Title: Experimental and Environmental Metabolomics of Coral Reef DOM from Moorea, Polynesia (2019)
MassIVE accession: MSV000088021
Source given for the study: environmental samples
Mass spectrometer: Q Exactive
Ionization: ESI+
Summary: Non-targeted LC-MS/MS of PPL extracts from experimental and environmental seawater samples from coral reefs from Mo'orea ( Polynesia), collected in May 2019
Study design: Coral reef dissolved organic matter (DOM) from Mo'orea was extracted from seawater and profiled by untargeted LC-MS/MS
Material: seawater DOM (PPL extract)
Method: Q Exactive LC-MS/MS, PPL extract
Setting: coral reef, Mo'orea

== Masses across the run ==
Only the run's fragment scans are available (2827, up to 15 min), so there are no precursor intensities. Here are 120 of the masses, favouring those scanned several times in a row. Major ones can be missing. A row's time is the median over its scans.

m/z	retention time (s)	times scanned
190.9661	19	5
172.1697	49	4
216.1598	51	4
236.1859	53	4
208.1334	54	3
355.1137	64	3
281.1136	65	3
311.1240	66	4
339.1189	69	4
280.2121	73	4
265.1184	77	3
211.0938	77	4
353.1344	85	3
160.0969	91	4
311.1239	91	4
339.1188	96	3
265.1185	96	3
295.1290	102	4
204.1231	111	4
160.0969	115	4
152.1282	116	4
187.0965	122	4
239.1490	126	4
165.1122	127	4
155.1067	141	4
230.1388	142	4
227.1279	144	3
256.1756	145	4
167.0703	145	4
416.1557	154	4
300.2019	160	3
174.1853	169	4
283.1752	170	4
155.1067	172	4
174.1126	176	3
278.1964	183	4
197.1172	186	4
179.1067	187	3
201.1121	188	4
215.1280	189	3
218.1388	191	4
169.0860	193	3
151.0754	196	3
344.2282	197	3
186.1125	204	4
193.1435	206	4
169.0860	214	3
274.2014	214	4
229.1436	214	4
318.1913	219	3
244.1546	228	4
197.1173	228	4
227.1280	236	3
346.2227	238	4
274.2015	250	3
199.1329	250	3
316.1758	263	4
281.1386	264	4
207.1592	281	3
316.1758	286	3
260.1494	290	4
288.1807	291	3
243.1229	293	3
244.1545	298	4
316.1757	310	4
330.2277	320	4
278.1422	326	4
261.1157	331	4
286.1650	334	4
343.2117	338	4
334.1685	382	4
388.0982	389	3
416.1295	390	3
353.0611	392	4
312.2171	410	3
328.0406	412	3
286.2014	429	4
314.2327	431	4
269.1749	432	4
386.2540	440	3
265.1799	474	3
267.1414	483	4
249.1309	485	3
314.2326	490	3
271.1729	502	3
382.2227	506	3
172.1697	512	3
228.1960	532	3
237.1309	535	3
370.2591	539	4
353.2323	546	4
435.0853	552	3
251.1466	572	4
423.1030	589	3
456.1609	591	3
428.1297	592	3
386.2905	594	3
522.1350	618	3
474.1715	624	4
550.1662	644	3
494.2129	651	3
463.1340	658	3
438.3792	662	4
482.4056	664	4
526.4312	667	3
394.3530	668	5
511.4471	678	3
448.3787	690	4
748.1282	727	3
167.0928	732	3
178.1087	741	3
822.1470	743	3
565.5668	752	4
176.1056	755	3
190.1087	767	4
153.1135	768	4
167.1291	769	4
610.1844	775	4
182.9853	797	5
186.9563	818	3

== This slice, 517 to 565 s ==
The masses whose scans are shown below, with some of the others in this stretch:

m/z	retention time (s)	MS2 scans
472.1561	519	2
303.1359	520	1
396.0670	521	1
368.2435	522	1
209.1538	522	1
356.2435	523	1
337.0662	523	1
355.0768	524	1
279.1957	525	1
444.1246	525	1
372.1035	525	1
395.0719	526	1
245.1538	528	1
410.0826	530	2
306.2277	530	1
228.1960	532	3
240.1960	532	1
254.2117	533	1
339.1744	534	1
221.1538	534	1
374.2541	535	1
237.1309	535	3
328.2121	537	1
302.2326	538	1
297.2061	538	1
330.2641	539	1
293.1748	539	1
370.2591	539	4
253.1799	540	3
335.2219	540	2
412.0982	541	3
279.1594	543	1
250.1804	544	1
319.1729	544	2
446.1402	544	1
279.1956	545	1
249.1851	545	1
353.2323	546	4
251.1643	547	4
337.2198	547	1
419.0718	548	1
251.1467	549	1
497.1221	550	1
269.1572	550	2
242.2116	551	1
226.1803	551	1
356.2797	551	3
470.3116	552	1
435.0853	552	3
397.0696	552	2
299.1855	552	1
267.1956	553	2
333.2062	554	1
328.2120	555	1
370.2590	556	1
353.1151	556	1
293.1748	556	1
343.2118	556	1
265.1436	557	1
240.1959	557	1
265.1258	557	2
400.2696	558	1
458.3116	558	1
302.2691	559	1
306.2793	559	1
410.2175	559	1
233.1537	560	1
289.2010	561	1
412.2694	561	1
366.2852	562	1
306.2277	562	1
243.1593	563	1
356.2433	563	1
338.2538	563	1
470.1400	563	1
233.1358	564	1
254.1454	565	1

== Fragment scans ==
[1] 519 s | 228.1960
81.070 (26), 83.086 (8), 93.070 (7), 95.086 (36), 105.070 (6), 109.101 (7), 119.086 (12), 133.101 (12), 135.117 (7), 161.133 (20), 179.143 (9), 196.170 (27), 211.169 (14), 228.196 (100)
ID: Composition C13H26NO2+; not identified further. Estimated probability 1.00.
Peaks:
  m/z 228.196 C13H26NO2+ precursor
  m/z 211.169 C13H23O2+
  m/z 196.170 C12H22NO+
  m/z 179.143 C12H19O+
  m/z 161.133 C12H17+
  m/z 135.117 C10H15+
  m/z 119.086 C9H11+
  m/z 109.101 C8H13+
  m/z 105.070 C8H9+
  m/z 95.086 C7H11+
  m/z 93.070 C7H9+
  m/z 83.086 C6H11+
  m/z 81.070 C6H9+

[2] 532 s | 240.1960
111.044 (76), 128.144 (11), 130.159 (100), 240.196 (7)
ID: Likely formula C14H25NO2 ([M+H]+, ion C14H26NO2+). Estimated probability 0.92.
Ranked candidates for C14H25NO2 [M+H]+:
  0.45 [5-[(octylamino)methyl]furan-2-yl]methanol, CCCCCCCCNCc1ccc(CO)o1
  0.24 [5-[(dibutylamino)methyl]furan-2-yl]methanol, CCCCN(CCCC)Cc1ccc(CO)o1
  0.04 [5-[[bis(2-methylpropyl)amino]methyl]furan-2-yl]methanol, CC(C)CN(Cc1ccc(CO)o1)CC(C)C
  0.27 none of these
Peaks:
  m/z 240.196 C14H26NO2+ precursor
  m/z 130.159 C8H20N+
  m/z 128.144 C8H18N+
  m/z 111.044 C6H7O2+

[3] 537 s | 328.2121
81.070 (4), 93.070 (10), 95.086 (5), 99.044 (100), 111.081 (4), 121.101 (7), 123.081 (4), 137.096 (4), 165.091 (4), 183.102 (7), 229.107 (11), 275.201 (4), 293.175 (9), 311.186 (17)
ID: Likely formula C17H26O5 ([M+NH4]+, ion C17H30NO5+). Estimated probability 0.93.
Peaks:
  m/z 311.186 C17H27O5+
  m/z 293.175 C17H25O4+
  m/z 229.107 C11H17O5+
  m/z 183.102 C10H15O3+
  m/z 165.091 C10H13O2+
  m/z 137.096 C9H13O+
  m/z 99.044 C5H7O2+
  m/z 95.086 C7H11+
  m/z 93.070 C7H9+

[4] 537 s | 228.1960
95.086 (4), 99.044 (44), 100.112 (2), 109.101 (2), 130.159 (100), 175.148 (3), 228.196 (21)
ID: Likely formula C13H25NO2 ([M+H]+, ion C13H26NO2+). Estimated probability 0.90.
Ranked candidates for C13H25NO2 [M+H]+:
  0.35 N-octyl-4-oxopentanamide, CCCCCCCCNC(=O)CCC(C)=O
  0.65 none of these
Peaks:
  m/z 228.196 C13H26NO2+ precursor
  m/z 130.159 C8H20N+
  m/z 99.044 C5H7O2+
  m/z 95.086 C7H11+

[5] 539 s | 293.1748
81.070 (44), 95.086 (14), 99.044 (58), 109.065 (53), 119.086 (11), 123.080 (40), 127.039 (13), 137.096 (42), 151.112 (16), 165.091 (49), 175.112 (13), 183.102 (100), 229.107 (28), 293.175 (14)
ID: Composition C17H25O4+; not identified further. Estimated probability 0.98.
Peaks:
  m/z 293.175 C17H25O4+ precursor
  m/z 183.102 C10H15O3+
  m/z 175.112 C12H15O+
  m/z 165.091 C10H13O2+
  m/z 151.112 C10H15O+
  m/z 137.096 C9H13O+
  m/z 127.039 C6H7O3+
  m/z 119.086 C9H11+
  m/z 109.065 C7H9O+
  m/z 99.044 C5H7O2+
  m/z 95.086 C7H11+
  m/z 81.070 C6H9+

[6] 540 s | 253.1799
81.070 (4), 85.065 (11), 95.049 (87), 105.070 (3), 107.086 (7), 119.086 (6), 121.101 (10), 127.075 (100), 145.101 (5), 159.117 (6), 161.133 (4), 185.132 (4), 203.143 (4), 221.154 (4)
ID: Composition C15H25O3+; not identified further. Estimated probability 1.00.
Peaks:
  m/z 221.154 C14H21O2+
  m/z 159.117 C12H15+
  m/z 127.075 C7H11O2+
  m/z 119.086 C9H11+
  m/z 107.086 C8H11+
  m/z 95.049 C6H7O+
  m/z 85.065 C5H9O+

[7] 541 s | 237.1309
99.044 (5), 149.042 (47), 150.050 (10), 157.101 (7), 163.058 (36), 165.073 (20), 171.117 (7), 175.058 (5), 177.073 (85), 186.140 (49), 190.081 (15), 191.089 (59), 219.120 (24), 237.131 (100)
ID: Composition C14H21OS+; not identified further. Estimated probability 0.99.
Peaks:
  m/z 237.131 C14H21OS+ precursor
  m/z 219.120 C14H19S+
  m/z 191.089 C12H15S+
  m/z 190.081 C12H14S+•
  m/z 186.140 C14H18+•
  m/z 177.073 C11H13S+
  m/z 175.058 C11H11S+
  m/z 171.117 C13H15+
  m/z 165.073 C10H13S+
  m/z 163.058 C10H11S+
  m/z 157.101 C12H13+
  m/z 150.050 C9H10S+•
  m/z 149.042 C9H9S+

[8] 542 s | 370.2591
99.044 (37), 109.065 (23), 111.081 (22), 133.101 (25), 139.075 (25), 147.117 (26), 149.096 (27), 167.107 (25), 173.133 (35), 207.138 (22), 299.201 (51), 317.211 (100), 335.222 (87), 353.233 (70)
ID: Likely formula C20H32O5 ([M+NH4]+, ion C20H36NO5+). Estimated probability 0.99.
Peaks:
  m/z 353.233 C20H33O5+
  m/z 335.222 C20H31O4+
  m/z 317.211 C20H29O3+
  m/z 299.201 C20H27O2+
  m/z 207.138 C13H19O2+
  m/z 173.133 C13H17+
  m/z 167.107 C10H15O2+
  m/z 147.117 C11H15+
  m/z 139.075 C8H11O2+
  m/z 111.081 C7H11O+
  m/z 109.065 C7H9O+
  m/z 99.044 C5H7O2+

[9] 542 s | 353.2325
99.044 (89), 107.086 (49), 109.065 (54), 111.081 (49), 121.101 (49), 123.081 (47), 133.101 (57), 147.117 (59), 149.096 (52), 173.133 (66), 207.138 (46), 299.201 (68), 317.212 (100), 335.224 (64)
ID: Composition C20H33O5+; not identified further. Estimated probability 1.00.
Peaks:
  m/z 317.212 C20H29O3+
  m/z 299.201 C20H27O2+
  m/z 207.138 C13H19O2+
  m/z 173.133 C13H17+
  m/z 147.117 C11H15+
  m/z 111.081 C7H11O+
  m/z 109.065 C7H9O+
  m/z 107.086 C8H11+
  m/z 99.044 C5H7O2+

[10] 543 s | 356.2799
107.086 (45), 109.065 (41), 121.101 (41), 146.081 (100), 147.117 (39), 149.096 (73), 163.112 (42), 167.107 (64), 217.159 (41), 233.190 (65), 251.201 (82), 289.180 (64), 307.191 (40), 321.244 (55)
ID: Composition C20H38NO4+; not identified further. Estimated probability 1.00.
Peaks:
  m/z 251.201 C16H27O2+
  m/z 167.107 C10H15O2+
  m/z 163.112 C11H15O+
  m/z 147.117 C11H15+
  m/z 109.065 C7H9O+
  m/z 107.086 C8H11+

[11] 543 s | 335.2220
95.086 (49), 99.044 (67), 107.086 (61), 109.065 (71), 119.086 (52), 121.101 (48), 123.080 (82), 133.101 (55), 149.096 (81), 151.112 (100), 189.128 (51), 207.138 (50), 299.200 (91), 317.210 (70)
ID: Composition C20H31O4+; not identified further. Estimated probability 1.00.
Peaks:
  m/z 317.210 C20H29O3+
  m/z 299.200 C20H27O2+
  m/z 207.138 C13H19O2+
  m/z 189.128 C13H17O+
  m/z 151.112 C10H15O+
  m/z 119.086 C9H11+
  m/z 109.065 C7H9O+
  m/z 107.086 C8H11+
  m/z 99.044 C5H7O2+
  m/z 95.086 C7H11+

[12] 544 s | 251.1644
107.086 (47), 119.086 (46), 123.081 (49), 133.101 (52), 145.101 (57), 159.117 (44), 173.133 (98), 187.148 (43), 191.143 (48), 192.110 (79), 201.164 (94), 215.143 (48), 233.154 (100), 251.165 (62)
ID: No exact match. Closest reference: 5-hydroxyculmorin, CC1(C)C(O)CCC2(C)C3C(O)CC2(C)C(O)C31 ([M+H-H2O]+ 237.1849), shifted by +13.9793 (+O -H2). 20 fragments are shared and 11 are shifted. That gives C15H23O3+. Treat the relationship as a lead only.
Peaks:
  m/z 251.165 C15H23O3+ precursor
  m/z 233.154 C15H21O2+
  m/z 215.143 C15H19O+
  m/z 191.143 C13H19O+
  m/z 173.133 C13H17+
  m/z 159.117 C12H15+
  m/z 145.101 C11H13+
  m/z 119.086 C9H11+
  m/z 107.086 C8H11+

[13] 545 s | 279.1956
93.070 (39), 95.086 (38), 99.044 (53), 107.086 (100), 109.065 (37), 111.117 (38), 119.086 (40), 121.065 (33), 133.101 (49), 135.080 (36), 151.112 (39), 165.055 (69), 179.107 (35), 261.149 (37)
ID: Composition C17H27O3+; not identified further. Estimated probability 1.00.
Peaks:
  m/z 179.107 C11H15O2+
  m/z 165.055 C9H9O3+
  m/z 151.112 C10H15O+
  m/z 121.065 C8H9O+
  m/z 119.086 C9H11+
  m/z 111.117 C8H15+
  m/z 109.065 C7H9O+
  m/z 107.086 C8H11+
  m/z 99.044 C5H7O2+
  m/z 95.086 C7H11+
  m/z 93.070 C7H9+

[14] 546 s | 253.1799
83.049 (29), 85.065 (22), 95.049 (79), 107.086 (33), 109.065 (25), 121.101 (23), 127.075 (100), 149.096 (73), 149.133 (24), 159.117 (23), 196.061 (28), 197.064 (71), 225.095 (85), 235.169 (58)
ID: Composition C15H25O3+; not identified further. Estimated probability 1.00.
Peaks:
  m/z 235.169 C15H23O2+
  m/z 159.117 C12H15+
  m/z 149.133 C11H17+
  m/z 127.075 C7H11O2+
  m/z 109.065 C7H9O+
  m/z 107.086 C8H11+
  m/z 95.049 C6H7O+
  m/z 85.065 C5H9O+
  m/z 83.049 C5H7O+

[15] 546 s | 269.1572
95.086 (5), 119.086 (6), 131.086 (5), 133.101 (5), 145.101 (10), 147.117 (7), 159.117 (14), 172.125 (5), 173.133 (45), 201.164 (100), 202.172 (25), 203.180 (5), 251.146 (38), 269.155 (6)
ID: Tentative composition C15H25O2S+. Estimated probability 0.88.
Peaks:
  m/z 269.155 C15H25O2S+ precursor
  m/z 251.146 C15H23OS+
  m/z 203.180 C15H23+
  m/z 202.172 C15H22+•
  m/z 201.164 C15H21+
  m/z 173.133 C13H17+
  m/z 159.117 C12H15+
  m/z 147.117 C11H15+
  m/z 145.101 C11H13+
  m/z 131.086 C10H11+
  m/z 119.086 C9H11+
  m/z 95.086 C7H11+

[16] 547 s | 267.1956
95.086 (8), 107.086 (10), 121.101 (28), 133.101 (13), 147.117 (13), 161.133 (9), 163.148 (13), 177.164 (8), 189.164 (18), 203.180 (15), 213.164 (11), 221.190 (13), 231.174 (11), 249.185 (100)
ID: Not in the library, but it fragments like FA 18:2;O offset by -30.0470 = -C2H6. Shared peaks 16, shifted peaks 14. Formula C16H26O3, [M+H]+. The link is tentative.
Peaks:
  m/z 249.185 C16H25O2+
  m/z 231.174 C16H23O+
  m/z 221.190 C15H25O+
  m/z 213.164 C16H21+
  m/z 203.180 C15H23+
  m/z 177.164 C13H21+
  m/z 163.148 C12H19+
  m/z 161.133 C12H17+
  m/z 147.117 C11H15+
  m/z 107.086 C8H11+
  m/z 95.086 C7H11+

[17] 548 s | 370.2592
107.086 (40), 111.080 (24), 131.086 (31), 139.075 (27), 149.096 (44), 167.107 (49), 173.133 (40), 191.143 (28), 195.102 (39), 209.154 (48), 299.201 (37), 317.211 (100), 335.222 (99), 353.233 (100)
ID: Likely formula C20H32O5 ([M+NH4]+, ion C20H36NO5+). Estimated probability 0.99.
Peaks:
  m/z 353.233 C20H33O5+
  m/z 335.222 C20H31O4+
  m/z 317.211 C20H29O3+
  m/z 299.201 C20H27O2+
  m/z 209.154 C13H21O2+
  m/z 195.102 C11H15O3+
  m/z 191.143 C13H19O+
  m/z 173.133 C13H17+
  m/z 167.107 C10H15O2+
  m/z 139.075 C8H11O2+
  m/z 131.086 C10H11+
  m/z 111.080 C7H11O+
  m/z 107.086 C8H11+

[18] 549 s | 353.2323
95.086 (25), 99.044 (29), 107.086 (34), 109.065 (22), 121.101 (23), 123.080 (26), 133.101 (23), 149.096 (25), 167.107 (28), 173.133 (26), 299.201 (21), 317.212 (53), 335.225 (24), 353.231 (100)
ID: Composition C20H33O5+; not identified further. Estimated probability 1.00.
Peaks:
  m/z 353.231 C20H33O5+ precursor
  m/z 317.212 C20H29O3+
  m/z 299.201 C20H27O2+
  m/z 173.133 C13H17+
  m/z 167.107 C10H15O2+
  m/z 109.065 C7H9O+
  m/z 107.086 C8H11+
  m/z 99.044 C5H7O2+
  m/z 95.086 C7H11+

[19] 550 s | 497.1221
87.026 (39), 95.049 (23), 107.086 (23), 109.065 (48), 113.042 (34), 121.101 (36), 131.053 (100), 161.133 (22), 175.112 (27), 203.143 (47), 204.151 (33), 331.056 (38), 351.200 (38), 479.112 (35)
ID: Losses from the precursor: H2O to 479.112. Small ions: 161.133 C12H17+, 109.065 C7H9O+, 107.086 C8H11+, 95.049 C6H7O+. Tentative formulas, best first: C21H25N2O10S+, score 0.34.

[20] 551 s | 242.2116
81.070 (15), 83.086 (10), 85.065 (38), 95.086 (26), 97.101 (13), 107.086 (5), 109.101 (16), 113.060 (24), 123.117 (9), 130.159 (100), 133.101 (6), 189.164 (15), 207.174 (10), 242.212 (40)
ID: Likely formula C14H27NO2 ([M+H]+, ion C14H28NO2+). Estimated probability 0.90.
Peaks:
  m/z 242.212 C14H28NO2+ precursor
  m/z 207.174 C14H23O+
  m/z 189.164 C14H21+
  m/z 130.159 C8H20N+
  m/z 123.117 C9H15+
  m/z 113.060 C6H9O2+
  m/z 109.101 C8H13+
  m/z 107.086 C8H11+
  m/z 97.101 C7H13+
  m/z 95.086 C7H11+
  m/z 85.065 C5H9O+
  m/z 83.086 C6H11+
  m/z 81.070 C6H9+

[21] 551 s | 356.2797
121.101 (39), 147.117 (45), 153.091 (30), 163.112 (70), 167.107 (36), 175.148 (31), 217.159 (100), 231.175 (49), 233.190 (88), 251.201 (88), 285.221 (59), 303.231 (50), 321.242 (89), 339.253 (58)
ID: Likely formula C20H34O4 ([M+NH4]+, ion C20H38NO4+). Estimated probability 0.98.
Peaks:
  m/z 339.253 C20H35O4+
  m/z 321.242 C20H33O3+
  m/z 303.231 C20H31O2+
  m/z 285.221 C20H29O+
  m/z 251.201 C16H27O2+
  m/z 175.148 C13H19+
  m/z 167.107 C10H15O2+
  m/z 163.112 C11H15O+
  m/z 153.091 C9H13O2+
  m/z 147.117 C11H15+

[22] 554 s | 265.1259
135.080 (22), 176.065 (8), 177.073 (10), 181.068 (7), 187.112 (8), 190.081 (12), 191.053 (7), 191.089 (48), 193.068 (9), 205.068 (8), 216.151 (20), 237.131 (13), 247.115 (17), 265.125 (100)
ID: Tentative composition C15H21O2S+. Estimated probability 0.73.
Peaks:
  m/z 265.125 C15H21O2S+ precursor
  m/z 247.115 C15H19OS+
  m/z 237.131 C14H21OS+
  m/z 216.151 C15H20O+•
  m/z 205.068 C12H13OS+
  m/z 193.068 C11H13OS+
  m/z 191.089 C12H15S+
  m/z 191.053 C11H11OS+
  m/z 190.081 C12H14S+•
  m/z 187.112 C13H15O+
  m/z 181.068 C10H13OS+
  m/z 177.073 C11H13S+
  m/z 176.065 C11H12S+•

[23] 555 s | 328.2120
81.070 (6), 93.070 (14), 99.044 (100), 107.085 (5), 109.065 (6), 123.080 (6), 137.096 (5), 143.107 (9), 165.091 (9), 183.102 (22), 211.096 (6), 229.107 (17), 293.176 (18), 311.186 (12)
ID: Composition C17H30NO5+; not identified further. Estimated probability 1.00.
Peaks:
  m/z 311.186 C17H27O5+
  m/z 293.176 C17H25O4+
  m/z 229.107 C11H17O5+
  m/z 211.096 C11H15O4+
  m/z 183.102 C10H15O3+
  m/z 165.091 C10H13O2+
  m/z 143.107 C8H15O2+
  m/z 137.096 C9H13O+
  m/z 109.065 C7H9O+
  m/z 107.085 C8H11+
  m/z 99.044 C5H7O2+
  m/z 93.070 C7H9+
  m/z 81.070 C6H9+

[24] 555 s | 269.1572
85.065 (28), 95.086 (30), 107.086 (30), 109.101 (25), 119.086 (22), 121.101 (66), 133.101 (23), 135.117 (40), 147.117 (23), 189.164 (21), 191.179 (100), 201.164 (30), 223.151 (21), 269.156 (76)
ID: Composition C15H25O2S+; not identified further. Estimated probability 0.95.
Peaks:
  m/z 269.156 C15H25O2S+ precursor
  m/z 223.151 C14H23S+
  m/z 201.164 C15H21+
  m/z 191.179 C14H23+
  m/z 189.164 C14H21+
  m/z 147.117 C11H15+
  m/z 135.117 C10H15+
  m/z 119.086 C9H11+
  m/z 109.101 C8H13+
  m/z 107.086 C8H11+
  m/z 95.086 C7H11+
  m/z 85.065 C5H9O+

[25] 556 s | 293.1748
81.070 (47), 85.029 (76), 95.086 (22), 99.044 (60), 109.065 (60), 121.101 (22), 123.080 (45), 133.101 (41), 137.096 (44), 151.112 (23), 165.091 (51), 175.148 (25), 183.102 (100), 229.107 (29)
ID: Composition C17H25O4+; not identified further. Estimated probability 0.98.
Peaks:
  m/z 183.102 C10H15O3+
  m/z 175.148 C13H19+
  m/z 165.091 C10H13O2+
  m/z 151.112 C10H15O+
  m/z 137.096 C9H13O+
  m/z 109.065 C7H9O+
  m/z 99.044 C5H7O2+
  m/z 95.086 C7H11+
  m/z 85.029 C4H5O2+
  m/z 81.070 C6H9+

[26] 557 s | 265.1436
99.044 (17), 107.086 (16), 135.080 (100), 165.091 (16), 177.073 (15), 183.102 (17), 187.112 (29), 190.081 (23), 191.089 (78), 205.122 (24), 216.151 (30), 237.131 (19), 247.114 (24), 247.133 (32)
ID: Composition C15H21O4+; not identified further. Estimated probability 1.00.
Peaks:
  m/z 247.133 C15H19O3+
  m/z 205.122 C13H17O2+
  m/z 187.112 C13H15O+
  m/z 183.102 C10H15O3+
  m/z 165.091 C10H13O2+
  m/z 107.086 C8H11+
  m/z 99.044 C5H7O2+

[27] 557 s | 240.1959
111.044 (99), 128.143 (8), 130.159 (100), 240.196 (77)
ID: Likely formula C14H25NO2 ([M+H]+, ion C14H26NO2+). Estimated probability 0.92.
Ranked candidates for C14H25NO2 [M+H]+:
  0.45 [5-[(octylamino)methyl]furan-2-yl]methanol, CCCCCCCCNCc1ccc(CO)o1
  0.24 [5-[(dibutylamino)methyl]furan-2-yl]methanol, CCCCN(CCCC)Cc1ccc(CO)o1
  0.04 [5-[[bis(2-methylpropyl)amino]methyl]furan-2-yl]methanol, CC(C)CN(Cc1ccc(CO)o1)CC(C)C
  0.27 none of these
Peaks:
  m/z 240.196 C14H26NO2+ precursor
  m/z 130.159 C8H20N+
  m/z 128.143 C8H18N+
  m/z 111.044 C6H7O2+

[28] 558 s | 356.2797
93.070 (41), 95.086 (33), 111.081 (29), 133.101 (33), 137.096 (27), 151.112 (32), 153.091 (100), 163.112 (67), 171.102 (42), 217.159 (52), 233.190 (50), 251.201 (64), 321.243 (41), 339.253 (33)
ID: Likely formula C20H34O4 ([M+NH4]+, ion C20H38NO4+). Estimated probability 0.98.
Peaks:
  m/z 339.253 C20H35O4+
  m/z 321.243 C20H33O3+
  m/z 251.201 C16H27O2+
  m/z 171.102 C9H15O3+
  m/z 163.112 C11H15O+
  m/z 153.091 C9H13O2+
  m/z 151.112 C10H15O+
  m/z 137.096 C9H13O+
  m/z 111.081 C7H11O+
  m/z 95.086 C7H11+
  m/z 93.070 C7H9+

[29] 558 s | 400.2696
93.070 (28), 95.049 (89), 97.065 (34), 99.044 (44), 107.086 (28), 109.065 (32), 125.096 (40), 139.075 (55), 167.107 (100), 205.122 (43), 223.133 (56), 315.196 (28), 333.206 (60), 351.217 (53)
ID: Likely formula C21H34O6 ([M+NH4]+, ion C21H38NO6+). Estimated probability 0.89.
Peaks:
  m/z 351.217 C20H31O5+
  m/z 333.206 C20H29O4+
  m/z 315.196 C20H27O3+
  m/z 223.133 C13H19O3+
  m/z 205.122 C13H17O2+
  m/z 167.107 C10H15O2+
  m/z 139.075 C8H11O2+
  m/z 125.096 C8H13O+
  m/z 109.065 C7H9O+
  m/z 107.086 C8H11+
  m/z 99.044 C5H7O2+
  m/z 97.065 C6H9O+
  m/z 95.049 C6H7O+
  m/z 93.070 C7H9+

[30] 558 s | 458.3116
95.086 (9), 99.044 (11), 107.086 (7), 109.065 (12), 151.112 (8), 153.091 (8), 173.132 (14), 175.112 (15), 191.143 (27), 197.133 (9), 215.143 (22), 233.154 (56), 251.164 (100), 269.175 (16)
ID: Likely formula C24H40O7 ([M+NH4]+, ion C24H44NO7+). Estimated probability 0.97. Likely class: Prenol lipids.
Peaks:
  m/z 269.175 C15H25O4+
  m/z 251.164 C15H23O3+
  m/z 233.154 C15H21O2+
  m/z 215.143 C15H19O+
  m/z 197.133 C15H17+
  m/z 191.143 C13H19O+
  m/z 175.112 C12H15O+
  m/z 173.132 C13H17+
  m/z 153.091 C9H13O2+
  m/z 151.112 C10H15O+
  m/z 109.065 C7H9O+
  m/z 107.086 C8H11+
  m/z 99.044 C5H7O2+
  m/z 95.086 C7H11+

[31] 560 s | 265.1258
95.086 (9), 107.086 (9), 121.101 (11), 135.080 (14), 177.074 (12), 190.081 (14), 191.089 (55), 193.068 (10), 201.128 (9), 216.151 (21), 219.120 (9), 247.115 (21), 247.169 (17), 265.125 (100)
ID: Tentative composition C15H21O2S+. Estimated probability 0.88.
Peaks:
  m/z 265.125 C15H21O2S+ precursor
  m/z 247.115 C15H19OS+
  m/z 219.120 C14H19S+
  m/z 216.151 C15H20O+•
  m/z 201.128 C14H17O+
  m/z 193.068 C11H13OS+
  m/z 191.089 C12H15S+
  m/z 190.081 C12H14S+•
  m/z 177.074 C11H13S+
  m/z 107.086 C8H11+
  m/z 95.086 C7H11+

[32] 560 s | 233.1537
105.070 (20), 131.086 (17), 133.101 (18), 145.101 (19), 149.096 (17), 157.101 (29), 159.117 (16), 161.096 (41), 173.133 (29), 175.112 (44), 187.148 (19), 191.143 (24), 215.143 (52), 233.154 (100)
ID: Composition C15H21O2+; not identified further. Estimated probability 1.00.
Peaks:
  m/z 233.154 C15H21O2+ precursor
  m/z 215.143 C15H19O+
  m/z 191.143 C13H19O+
  m/z 187.148 C14H19+
  m/z 175.112 C12H15O+
  m/z 173.133 C13H17+
  m/z 161.096 C11H13O+
  m/z 159.117 C12H15+
  m/z 157.101 C12H13+
  m/z 145.101 C11H13+
  m/z 131.086 C10H11+
  m/z 105.070 C8H9+

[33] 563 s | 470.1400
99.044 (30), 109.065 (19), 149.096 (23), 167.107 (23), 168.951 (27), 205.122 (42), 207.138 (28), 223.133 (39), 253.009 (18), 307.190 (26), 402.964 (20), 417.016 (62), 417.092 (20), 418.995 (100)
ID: Small ions: 167.107 C10H15O2+, 109.065 C7H9O+, 99.044 C5H7O2+.

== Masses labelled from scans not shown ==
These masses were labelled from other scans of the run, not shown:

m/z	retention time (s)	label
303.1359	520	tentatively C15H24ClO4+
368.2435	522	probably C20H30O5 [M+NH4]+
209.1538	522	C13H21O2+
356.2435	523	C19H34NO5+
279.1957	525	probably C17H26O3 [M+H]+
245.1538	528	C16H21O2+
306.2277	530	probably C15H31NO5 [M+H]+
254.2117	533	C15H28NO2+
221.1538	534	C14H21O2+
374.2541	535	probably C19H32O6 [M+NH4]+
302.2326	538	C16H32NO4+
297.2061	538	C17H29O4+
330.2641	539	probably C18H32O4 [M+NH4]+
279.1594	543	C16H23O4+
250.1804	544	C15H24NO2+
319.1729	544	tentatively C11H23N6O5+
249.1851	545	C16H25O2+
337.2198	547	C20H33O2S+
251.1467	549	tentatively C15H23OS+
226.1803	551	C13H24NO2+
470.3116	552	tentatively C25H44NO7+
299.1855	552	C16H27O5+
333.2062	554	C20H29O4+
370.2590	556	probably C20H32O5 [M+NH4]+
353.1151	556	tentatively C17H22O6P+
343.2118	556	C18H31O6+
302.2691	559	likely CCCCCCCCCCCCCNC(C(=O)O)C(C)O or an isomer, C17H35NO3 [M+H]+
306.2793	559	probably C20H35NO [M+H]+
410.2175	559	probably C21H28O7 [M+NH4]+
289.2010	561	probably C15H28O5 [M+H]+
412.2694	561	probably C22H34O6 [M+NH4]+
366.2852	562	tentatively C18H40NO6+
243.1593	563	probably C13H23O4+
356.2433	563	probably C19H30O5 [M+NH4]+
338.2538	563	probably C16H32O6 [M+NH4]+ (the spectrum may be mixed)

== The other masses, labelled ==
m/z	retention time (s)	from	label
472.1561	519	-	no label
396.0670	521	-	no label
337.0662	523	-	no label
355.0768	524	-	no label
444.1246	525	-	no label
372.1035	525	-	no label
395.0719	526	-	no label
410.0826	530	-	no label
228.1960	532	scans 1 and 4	probably C13H25NO2 [M+H]+
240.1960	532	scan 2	probably C14H25NO2 [M+H]+
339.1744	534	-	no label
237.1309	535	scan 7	C14H21OS+
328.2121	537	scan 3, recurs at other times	probably C17H26O5 [M+NH4]+ (perhaps background, or a peak's tail)
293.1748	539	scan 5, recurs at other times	C17H25O4+ (perhaps background, or a peak's tail)
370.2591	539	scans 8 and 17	probably C20H32O5 [M+NH4]+
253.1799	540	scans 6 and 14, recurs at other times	C15H25O3+ (perhaps background, or a peak's tail)
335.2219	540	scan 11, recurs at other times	C20H31O4+ (perhaps background, or a peak's tail)
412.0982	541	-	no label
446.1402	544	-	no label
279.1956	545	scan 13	C17H27O3+
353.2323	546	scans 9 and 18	C20H33O5+
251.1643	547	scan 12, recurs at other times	C15H23O3+ (perhaps background, or a peak's tail)
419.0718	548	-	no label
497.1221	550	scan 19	no label
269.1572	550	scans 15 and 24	tentatively C15H25O2S+
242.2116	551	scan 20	probably C14H27NO2 [M+H]+
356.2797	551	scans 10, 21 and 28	probably C20H34O4 [M+NH4]+
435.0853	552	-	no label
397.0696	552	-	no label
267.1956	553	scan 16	probably C16H26O3 [M+H]+
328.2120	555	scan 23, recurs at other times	C17H30NO5+ (perhaps background, or a peak's tail)
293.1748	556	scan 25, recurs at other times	C17H25O4+ (perhaps background, or a peak's tail)
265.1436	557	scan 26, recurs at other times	C15H21O4+ (perhaps background, or a peak's tail)
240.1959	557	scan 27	probably C14H25NO2 [M+H]+
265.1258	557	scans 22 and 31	tentatively C15H21O2S+
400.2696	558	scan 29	probably C21H34O6 [M+NH4]+
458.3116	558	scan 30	probably C24H40O7 [M+NH4]+
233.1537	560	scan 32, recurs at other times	C15H21O2+ (perhaps background, or a peak's tail)
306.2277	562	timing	probably [M+NH4]+ of the molecule that gives 289.2010 (C15H28O5)
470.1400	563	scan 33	no label
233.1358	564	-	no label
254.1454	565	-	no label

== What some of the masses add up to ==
- At 561 s, 2 masses probably come from one molecule, C15H28O5: 289.2010 [M+H]+ and 306.2277 [M+NH4]+.